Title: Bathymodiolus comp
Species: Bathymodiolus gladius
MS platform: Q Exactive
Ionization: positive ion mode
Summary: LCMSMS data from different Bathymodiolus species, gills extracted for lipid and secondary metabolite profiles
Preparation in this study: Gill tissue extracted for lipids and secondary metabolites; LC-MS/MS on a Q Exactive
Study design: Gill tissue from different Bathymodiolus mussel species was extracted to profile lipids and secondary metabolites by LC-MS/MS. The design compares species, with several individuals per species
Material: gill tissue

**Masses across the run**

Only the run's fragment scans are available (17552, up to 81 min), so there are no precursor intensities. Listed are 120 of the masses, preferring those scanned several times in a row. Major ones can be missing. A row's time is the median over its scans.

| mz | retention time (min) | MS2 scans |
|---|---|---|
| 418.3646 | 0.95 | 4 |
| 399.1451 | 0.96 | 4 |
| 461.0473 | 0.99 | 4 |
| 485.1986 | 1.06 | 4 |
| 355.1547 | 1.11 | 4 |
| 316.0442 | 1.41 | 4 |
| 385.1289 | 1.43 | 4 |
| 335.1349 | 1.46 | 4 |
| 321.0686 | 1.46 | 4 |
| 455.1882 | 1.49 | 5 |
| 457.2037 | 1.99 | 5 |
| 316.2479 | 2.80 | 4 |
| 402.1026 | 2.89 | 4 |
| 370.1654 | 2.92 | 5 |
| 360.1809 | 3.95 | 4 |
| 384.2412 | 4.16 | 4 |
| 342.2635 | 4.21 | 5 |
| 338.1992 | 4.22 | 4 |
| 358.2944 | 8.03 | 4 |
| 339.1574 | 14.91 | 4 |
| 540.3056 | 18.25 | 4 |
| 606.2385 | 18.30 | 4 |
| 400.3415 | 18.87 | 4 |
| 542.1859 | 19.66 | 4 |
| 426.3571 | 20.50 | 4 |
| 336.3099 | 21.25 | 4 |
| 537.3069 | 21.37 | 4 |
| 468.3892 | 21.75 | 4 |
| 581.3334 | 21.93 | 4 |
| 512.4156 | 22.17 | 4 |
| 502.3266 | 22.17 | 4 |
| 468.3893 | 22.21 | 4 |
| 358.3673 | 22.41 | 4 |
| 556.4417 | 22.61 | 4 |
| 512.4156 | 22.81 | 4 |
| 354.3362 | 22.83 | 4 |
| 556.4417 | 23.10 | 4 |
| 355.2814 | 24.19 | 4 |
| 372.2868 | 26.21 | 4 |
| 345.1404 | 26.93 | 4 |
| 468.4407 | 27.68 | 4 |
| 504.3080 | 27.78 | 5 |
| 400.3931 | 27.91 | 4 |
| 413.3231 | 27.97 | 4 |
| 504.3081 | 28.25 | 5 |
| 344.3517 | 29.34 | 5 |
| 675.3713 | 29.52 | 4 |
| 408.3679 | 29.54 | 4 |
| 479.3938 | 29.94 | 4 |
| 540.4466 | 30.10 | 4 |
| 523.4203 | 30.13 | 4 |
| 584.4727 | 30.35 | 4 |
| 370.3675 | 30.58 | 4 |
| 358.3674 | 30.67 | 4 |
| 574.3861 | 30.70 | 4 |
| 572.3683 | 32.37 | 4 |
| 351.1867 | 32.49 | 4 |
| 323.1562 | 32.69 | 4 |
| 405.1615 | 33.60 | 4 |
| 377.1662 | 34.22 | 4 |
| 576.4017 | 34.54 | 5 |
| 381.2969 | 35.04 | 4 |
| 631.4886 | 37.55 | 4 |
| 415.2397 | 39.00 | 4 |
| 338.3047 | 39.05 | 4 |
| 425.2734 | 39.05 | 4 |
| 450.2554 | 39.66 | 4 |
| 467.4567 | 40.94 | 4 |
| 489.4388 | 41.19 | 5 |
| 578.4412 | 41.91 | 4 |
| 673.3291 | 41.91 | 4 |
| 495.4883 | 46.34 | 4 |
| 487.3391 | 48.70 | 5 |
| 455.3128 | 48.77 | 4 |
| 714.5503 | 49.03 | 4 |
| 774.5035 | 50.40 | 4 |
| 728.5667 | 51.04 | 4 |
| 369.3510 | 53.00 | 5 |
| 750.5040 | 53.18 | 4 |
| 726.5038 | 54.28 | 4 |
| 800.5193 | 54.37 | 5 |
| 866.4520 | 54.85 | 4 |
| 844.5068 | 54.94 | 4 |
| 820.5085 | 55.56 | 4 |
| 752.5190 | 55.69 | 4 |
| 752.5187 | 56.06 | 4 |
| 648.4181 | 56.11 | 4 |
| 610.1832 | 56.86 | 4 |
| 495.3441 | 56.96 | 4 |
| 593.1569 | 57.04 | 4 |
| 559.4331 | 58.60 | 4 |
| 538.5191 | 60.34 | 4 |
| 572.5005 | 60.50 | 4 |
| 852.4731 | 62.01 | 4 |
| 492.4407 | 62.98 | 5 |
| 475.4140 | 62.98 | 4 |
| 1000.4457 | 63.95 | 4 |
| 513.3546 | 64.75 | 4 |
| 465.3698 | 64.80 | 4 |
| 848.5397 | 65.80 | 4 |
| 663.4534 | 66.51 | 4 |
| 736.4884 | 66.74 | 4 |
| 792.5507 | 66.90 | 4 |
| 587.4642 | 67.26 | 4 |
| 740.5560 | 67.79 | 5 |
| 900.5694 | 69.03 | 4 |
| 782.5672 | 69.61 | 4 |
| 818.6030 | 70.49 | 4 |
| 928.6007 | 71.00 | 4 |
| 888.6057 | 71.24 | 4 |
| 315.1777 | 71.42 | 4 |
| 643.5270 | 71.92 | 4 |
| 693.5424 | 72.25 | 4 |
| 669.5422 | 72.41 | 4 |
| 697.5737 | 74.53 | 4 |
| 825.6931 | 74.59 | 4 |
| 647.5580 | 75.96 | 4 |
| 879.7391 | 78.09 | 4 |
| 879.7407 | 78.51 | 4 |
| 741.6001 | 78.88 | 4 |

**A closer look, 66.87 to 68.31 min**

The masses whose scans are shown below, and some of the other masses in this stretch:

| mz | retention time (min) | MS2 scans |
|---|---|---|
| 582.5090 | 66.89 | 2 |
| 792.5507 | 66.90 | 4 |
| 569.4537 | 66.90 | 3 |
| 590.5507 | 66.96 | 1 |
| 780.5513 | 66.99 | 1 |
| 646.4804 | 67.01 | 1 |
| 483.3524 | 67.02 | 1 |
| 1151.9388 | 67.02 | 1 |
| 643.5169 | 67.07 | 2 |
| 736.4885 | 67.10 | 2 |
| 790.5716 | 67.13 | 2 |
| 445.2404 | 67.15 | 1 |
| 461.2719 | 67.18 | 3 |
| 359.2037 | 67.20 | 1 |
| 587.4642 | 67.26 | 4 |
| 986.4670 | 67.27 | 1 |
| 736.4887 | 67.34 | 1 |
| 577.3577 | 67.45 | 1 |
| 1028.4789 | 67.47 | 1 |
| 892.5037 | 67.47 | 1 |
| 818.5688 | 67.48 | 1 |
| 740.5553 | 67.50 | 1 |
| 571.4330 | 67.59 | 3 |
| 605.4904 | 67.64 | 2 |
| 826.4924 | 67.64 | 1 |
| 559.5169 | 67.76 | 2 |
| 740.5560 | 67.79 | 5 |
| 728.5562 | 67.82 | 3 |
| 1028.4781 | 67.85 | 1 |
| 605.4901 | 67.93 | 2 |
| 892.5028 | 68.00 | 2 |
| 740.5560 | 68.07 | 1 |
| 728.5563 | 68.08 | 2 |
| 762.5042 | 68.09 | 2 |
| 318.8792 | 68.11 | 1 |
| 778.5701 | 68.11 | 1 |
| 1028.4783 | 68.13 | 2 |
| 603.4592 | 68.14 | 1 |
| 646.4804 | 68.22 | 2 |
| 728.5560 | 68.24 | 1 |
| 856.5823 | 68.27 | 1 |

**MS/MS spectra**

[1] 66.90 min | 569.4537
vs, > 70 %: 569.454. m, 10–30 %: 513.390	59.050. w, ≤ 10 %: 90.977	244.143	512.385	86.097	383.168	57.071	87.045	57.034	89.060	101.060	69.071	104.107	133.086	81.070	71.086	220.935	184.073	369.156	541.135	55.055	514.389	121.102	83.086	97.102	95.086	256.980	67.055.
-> Fragments with one fitting formula: 133.086 C6H13O3+, 121.102 C9H13+, 104.107 C5H14NO+, 101.060 C5H9O2+, 89.060 C4H9O2+, 87.045 C4H7O2+, 86.097 C5H12N+, 83.086 C6H11+, 81.070 C6H9+, 69.071 C5H9+, 57.034 C3H5O+.

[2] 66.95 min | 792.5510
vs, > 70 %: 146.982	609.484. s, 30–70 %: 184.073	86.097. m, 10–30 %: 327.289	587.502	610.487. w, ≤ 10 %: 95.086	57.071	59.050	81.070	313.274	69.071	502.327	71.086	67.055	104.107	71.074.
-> Tentative composition C43H80NNaO8P+. Confidence 0.58. Likely class: Glycerophospholipids.
Peak assignments:
  57.071: C4H9+
  59.050: C3H7O+
  67.055: C5H7+
  69.071: C5H9+
  71.086: C5H11+
  81.070: C6H9+
  86.097: C5H12N+
  95.086: C7H11+
  104.107: C5H14NO+
  146.982: C2H5NaO4P+
  313.274: C19H37O3+
  327.289: C20H39O3+
  502.327: C24H50NNaO6P+
  587.502: C36H68NaO4+

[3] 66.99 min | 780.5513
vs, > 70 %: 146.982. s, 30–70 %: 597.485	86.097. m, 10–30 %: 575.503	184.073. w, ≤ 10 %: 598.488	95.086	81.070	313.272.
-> Likely formula C42H80NO8P ([M+Na]+, ion C42H80NNaO8P+). Confidence 0.83. Likely class: Glycerophospholipids.
Peak assignments:
  81.070: C6H9+
  86.097: C5H12N+
  95.086: C7H11+
  146.982: C2H5NaO4P+

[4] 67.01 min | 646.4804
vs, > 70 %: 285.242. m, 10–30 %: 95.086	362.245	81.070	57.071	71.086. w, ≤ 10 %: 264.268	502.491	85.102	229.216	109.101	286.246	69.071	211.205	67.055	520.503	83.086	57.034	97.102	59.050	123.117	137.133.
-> Tentatively the lipid PE O-30:2 (C35H68NO7P, [M+H]+). Confidence 0.74.
Peak assignments:
  57.034: C3H5O+
  57.071: C4H9+
  59.050: C3H7O+
  67.055: C5H7+
  69.071: C5H9+
  71.086: C5H11+
  81.070: C6H9+
  83.086: C6H11+
  85.102: C6H13+
  95.086: C7H11+
  97.102: C7H13+
  109.101: C8H13+
  123.117: C9H15+
  137.133: C10H17+
  211.205: C14H27O+
  229.216: C14H29O2+
  264.268: C18H34N+
  285.242: C17H33O3+
  362.245: C18H37NO4P+

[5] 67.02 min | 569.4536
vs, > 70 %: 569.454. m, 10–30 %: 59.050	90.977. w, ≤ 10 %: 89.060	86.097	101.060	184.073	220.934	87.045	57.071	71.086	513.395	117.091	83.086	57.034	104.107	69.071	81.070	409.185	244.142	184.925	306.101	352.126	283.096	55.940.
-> Fragments with one fitting formula: 117.091 C6H13O2+, 104.107 C5H14NO+, 101.060 C5H9O2+, 89.060 C4H9O2+, 87.045 C4H7O2+, 86.097 C5H12N+, 83.086 C6H11+, 81.070 C6H9+, 71.086 C5H11+, 69.071 C5H9+.

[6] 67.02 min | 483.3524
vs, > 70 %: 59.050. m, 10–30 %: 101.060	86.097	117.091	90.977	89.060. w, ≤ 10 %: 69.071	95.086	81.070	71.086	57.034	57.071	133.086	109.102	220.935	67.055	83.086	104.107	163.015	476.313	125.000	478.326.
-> Fragments with one fitting formula: 133.086 C6H13O3+, 117.091 C6H13O2+, 109.102 C8H13+, 101.060 C5H9O2+, 95.086 C7H11+, 89.060 C4H9O2+, 86.097 C5H12N+, 81.070 C6H9+, 71.086 C5H11+, 69.071 C5H9+.

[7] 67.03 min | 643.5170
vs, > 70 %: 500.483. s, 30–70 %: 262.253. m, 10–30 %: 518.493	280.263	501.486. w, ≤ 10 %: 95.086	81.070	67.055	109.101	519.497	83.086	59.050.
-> Tentatively CCCCCCCCCC=CCCC=CC(O)C(COP(=O)(O)CCN)NC(=O)CCCCCCCCCCCCCCC or a related isomer (C36H71N2O5P, [M+H]+). Confidence 0.52. Likely class: Sphingolipids.
Peak assignments:
  59.050: C3H7O+
  67.055: C5H7+
  81.070: C6H9+
  83.086: C6H11+
  95.086: C7H11+
  109.101: C8H13+
  262.253: C18H32N+
  500.483: C34H62NO+
  518.493: C34H64NO2+
Ranked candidates for C36H71N2O5P [M+H]+:
  CCCCCCCCCC=CCCC=CC(O)C(COP(=O)(O)CCN)NC(=O)CCCCCCCCCCCCCCC 0.28
  something else 0.72

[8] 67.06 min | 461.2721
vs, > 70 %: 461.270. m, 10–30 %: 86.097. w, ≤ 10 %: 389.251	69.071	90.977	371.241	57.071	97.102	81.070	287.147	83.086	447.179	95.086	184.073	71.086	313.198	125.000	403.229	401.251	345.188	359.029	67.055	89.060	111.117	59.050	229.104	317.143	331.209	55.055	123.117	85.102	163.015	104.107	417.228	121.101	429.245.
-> Fragments with one fitting formula: 123.117 C9H15+, 111.117 C8H15+, 104.107 C5H14NO+, 97.102 C7H13+, 95.086 C7H11+, 89.060 C4H9O2+, 86.097 C5H12N+, 85.102 C6H13+, 83.086 C6H11+, 81.070 C6H9+, 71.086 C5H11+, 69.071 C5H9+, 67.055 C5H7+, 59.050 C3H7O+.

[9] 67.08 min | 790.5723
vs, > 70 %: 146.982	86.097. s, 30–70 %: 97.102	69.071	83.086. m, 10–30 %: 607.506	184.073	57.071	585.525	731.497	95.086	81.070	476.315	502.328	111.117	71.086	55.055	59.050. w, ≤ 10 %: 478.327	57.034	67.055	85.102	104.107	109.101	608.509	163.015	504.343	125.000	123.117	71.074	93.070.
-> Tentatively the lipid PC O-36:4 (C44H82NO7P, [M+Na]+). Confidence 0.57.
Peak assignments:
  55.055: C4H7+
  57.034: C3H5O+
  57.071: C4H9+
  59.050: C3H7O+
  67.055: C5H7+
  69.071: C5H9+
  71.086: C5H11+
  81.070: C6H9+
  83.086: C6H11+
  85.102: C6H13+
  86.097: C5H12N+
  93.070: C7H9+
  95.086: C7H11+
  97.102: C7H13+
  104.107: C5H14NO+
  109.101: C8H13+
  111.117: C8H15+
  123.117: C9H15+
  146.982: C2H5NaO4P+
  476.315: C24H47NO6P+
  478.327: C22H50NNaO6P+
  502.328: C24H50NNaO6P+
  504.343: C24H52NNaO6P+

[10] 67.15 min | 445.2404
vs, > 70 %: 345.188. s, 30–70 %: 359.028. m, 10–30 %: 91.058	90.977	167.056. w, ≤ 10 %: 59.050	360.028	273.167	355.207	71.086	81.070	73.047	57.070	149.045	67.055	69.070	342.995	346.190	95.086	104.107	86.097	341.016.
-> Fragments with one fitting formula: 81.070 C6H9+, 71.086 C5H11+, 57.070 C4H9+.

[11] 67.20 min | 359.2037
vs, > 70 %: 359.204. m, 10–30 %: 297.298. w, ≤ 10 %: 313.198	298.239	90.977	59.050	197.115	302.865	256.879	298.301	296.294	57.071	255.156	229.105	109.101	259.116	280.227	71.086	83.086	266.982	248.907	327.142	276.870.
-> Mass differences fit CH2O2 to 313.198. Fragments with one fitting formula: 109.101 C8H13+, 59.050 C3H7O+, 57.071 C4H9+.

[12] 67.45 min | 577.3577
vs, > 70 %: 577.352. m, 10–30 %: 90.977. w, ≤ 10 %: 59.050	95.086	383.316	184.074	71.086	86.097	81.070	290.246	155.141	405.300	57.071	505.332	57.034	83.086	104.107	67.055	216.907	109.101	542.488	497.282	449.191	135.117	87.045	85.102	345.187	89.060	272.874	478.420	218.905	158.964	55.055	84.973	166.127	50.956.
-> Fragments with one fitting formula: 135.117 C10H15+, 109.101 C8H13+, 104.107 C5H14NO+, 95.086 C7H11+, 89.060 C4H9O2+, 87.045 C4H7O2+, 86.097 C5H12N+, 85.102 C6H13+, 83.086 C6H11+, 81.070 C6H9+, 71.086 C5H11+, 67.055 C5H7+, 57.034 C3H5O+.

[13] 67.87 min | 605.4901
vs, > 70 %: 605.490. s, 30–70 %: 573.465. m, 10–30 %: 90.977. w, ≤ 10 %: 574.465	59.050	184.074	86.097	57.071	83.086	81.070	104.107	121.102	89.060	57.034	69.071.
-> Mass differences fit CH4O to 573.465. Fragments with one fitting formula: 104.107 C5H14NO+, 86.097 C5H12N+, 83.086 C6H11+, 81.070 C6H9+, 59.050 C3H7O+.

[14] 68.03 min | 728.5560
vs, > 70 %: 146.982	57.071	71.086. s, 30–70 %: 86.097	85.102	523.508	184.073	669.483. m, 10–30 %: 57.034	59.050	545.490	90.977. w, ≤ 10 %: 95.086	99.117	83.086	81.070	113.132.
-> Likely the lipid PC O-31:0 (C39H80NO7P, [M+Na]+). Confidence 0.83.
Peak assignments:
  57.034: C3H5O+
  57.071: C4H9+
  59.050: C3H7O+
  71.086: C5H11+
  81.070: C6H9+
  83.086: C6H11+
  85.102: C6H13+
  86.097: C5H12N+
  95.086: C7H11+
  99.117: C7H15+
  113.132: C8H17+
  146.982: C2H5NaO4P+
  523.508: C34H67O3+
  669.483: C36H71NaO7P+ (loss of C3H9N)

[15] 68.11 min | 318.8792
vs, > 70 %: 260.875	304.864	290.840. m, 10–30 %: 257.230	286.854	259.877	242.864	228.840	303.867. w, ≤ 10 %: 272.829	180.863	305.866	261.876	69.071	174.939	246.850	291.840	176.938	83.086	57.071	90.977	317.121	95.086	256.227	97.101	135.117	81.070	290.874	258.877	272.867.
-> Likely inorganic or metal-containing ion. Confidence 0.80.

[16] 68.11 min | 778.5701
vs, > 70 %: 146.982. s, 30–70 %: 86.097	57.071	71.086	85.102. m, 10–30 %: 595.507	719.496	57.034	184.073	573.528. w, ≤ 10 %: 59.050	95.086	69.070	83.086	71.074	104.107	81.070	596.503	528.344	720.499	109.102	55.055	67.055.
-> Tentative composition C43H82NNaO7P+.
Peak assignments:
  55.055: C4H7+
  57.034: C3H5O+
  57.071: C4H9+
  59.050: C3H7O+
  67.055: C5H7+
  69.070: C5H9+
  71.086: C5H11+
  81.070: C6H9+
  83.086: C6H11+
  85.102: C6H13+
  86.097: C5H12N+
  95.086: C7H11+
  104.107: C5H14NO+
  109.102: C8H13+
  146.982: C2H5NaO4P+
  528.344: C26H52NNaO6P+
  573.528: C41H67N+•

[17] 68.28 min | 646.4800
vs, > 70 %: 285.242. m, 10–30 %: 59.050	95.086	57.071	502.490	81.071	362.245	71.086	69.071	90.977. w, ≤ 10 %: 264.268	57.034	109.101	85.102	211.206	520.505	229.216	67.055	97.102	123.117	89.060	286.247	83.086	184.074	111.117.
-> Tentative composition C35H69NO7P+. Confidence 0.74.
Peak assignments:
  57.034: C3H5O+
  57.071: C4H9+
  59.050: C3H7O+
  67.055: C5H7+
  69.071: C5H9+
  71.086: C5H11+
  81.071: C6H9+
  83.086: C6H11+
  85.102: C6H13+
  95.086: C7H11+
  97.102: C7H13+
  109.101: C8H13+
  111.117: C8H15+
  123.117: C9H15+
  184.074: C5H15NO4P+
  211.206: C14H27O+
  229.216: C14H29O2+
  362.245: C18H37NO4P+

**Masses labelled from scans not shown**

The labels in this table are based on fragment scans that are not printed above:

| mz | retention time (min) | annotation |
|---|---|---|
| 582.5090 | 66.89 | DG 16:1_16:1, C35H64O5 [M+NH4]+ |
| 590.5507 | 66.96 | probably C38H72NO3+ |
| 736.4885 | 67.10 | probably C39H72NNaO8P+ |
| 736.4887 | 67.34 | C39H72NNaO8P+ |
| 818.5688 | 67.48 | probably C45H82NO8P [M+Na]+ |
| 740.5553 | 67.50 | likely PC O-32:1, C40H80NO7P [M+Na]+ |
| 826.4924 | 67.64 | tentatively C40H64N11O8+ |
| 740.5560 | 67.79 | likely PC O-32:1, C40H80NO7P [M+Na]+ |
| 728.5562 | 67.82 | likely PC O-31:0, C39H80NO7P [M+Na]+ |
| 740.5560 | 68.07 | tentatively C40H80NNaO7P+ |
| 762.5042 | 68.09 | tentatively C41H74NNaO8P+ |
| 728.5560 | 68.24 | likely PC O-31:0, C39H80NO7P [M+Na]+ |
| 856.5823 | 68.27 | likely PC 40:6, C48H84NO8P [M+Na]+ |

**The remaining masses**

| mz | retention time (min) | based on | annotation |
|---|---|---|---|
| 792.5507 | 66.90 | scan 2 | tentatively C43H80NNaO8P+ |
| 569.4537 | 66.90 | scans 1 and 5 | unassigned |
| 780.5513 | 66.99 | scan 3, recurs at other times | probably C42H80NO8P [M+Na]+ (perhaps background, or a peak's tail) |
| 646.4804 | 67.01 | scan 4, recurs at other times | tentatively PE O-30:2, C35H68NO7P [M+H]+ (perhaps background, or a peak's tail) |
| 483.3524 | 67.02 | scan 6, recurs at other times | unassigned (perhaps background, or a peak's tail) |
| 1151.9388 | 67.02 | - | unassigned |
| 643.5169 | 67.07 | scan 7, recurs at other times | tentatively CCCCCCCCCC=CCCC=CC(O)C(COP(=O)(O)CCN)NC(=O)CCCCCCCCCCCCCCC or an isomer, C36H71N2O5P [M+H]+ (perhaps background, or a peak's tail) |
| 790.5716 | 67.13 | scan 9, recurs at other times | tentatively PC O-36:4, C44H82NO7P [M+Na]+ (perhaps background, or a peak's tail) |
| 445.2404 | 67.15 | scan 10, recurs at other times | unassigned (perhaps background, or a peak's tail) |
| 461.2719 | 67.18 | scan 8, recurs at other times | unassigned (perhaps background, or a peak's tail) |
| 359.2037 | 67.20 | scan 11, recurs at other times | unassigned (perhaps background, or a peak's tail) |
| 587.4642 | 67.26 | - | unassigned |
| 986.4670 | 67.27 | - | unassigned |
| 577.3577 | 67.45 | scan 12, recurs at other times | unassigned (perhaps background, or a peak's tail) |
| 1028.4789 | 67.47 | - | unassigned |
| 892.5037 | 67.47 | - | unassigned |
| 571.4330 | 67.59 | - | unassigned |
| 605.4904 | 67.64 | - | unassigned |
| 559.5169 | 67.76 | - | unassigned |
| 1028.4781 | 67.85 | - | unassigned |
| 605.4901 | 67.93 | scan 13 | unassigned |
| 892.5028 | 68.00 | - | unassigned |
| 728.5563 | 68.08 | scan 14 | likely PC O-31:0, C39H80NO7P [M+Na]+ |
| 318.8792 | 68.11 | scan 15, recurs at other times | probably an inorganic or metal-containing ion (perhaps background, or a peak's tail) |
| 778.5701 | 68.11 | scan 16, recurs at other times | tentatively C43H82NNaO7P+ (perhaps background, or a peak's tail) |
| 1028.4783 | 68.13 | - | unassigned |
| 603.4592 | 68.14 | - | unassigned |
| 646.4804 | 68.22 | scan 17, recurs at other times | tentatively C35H69NO7P+ (perhaps background, or a peak's tail) |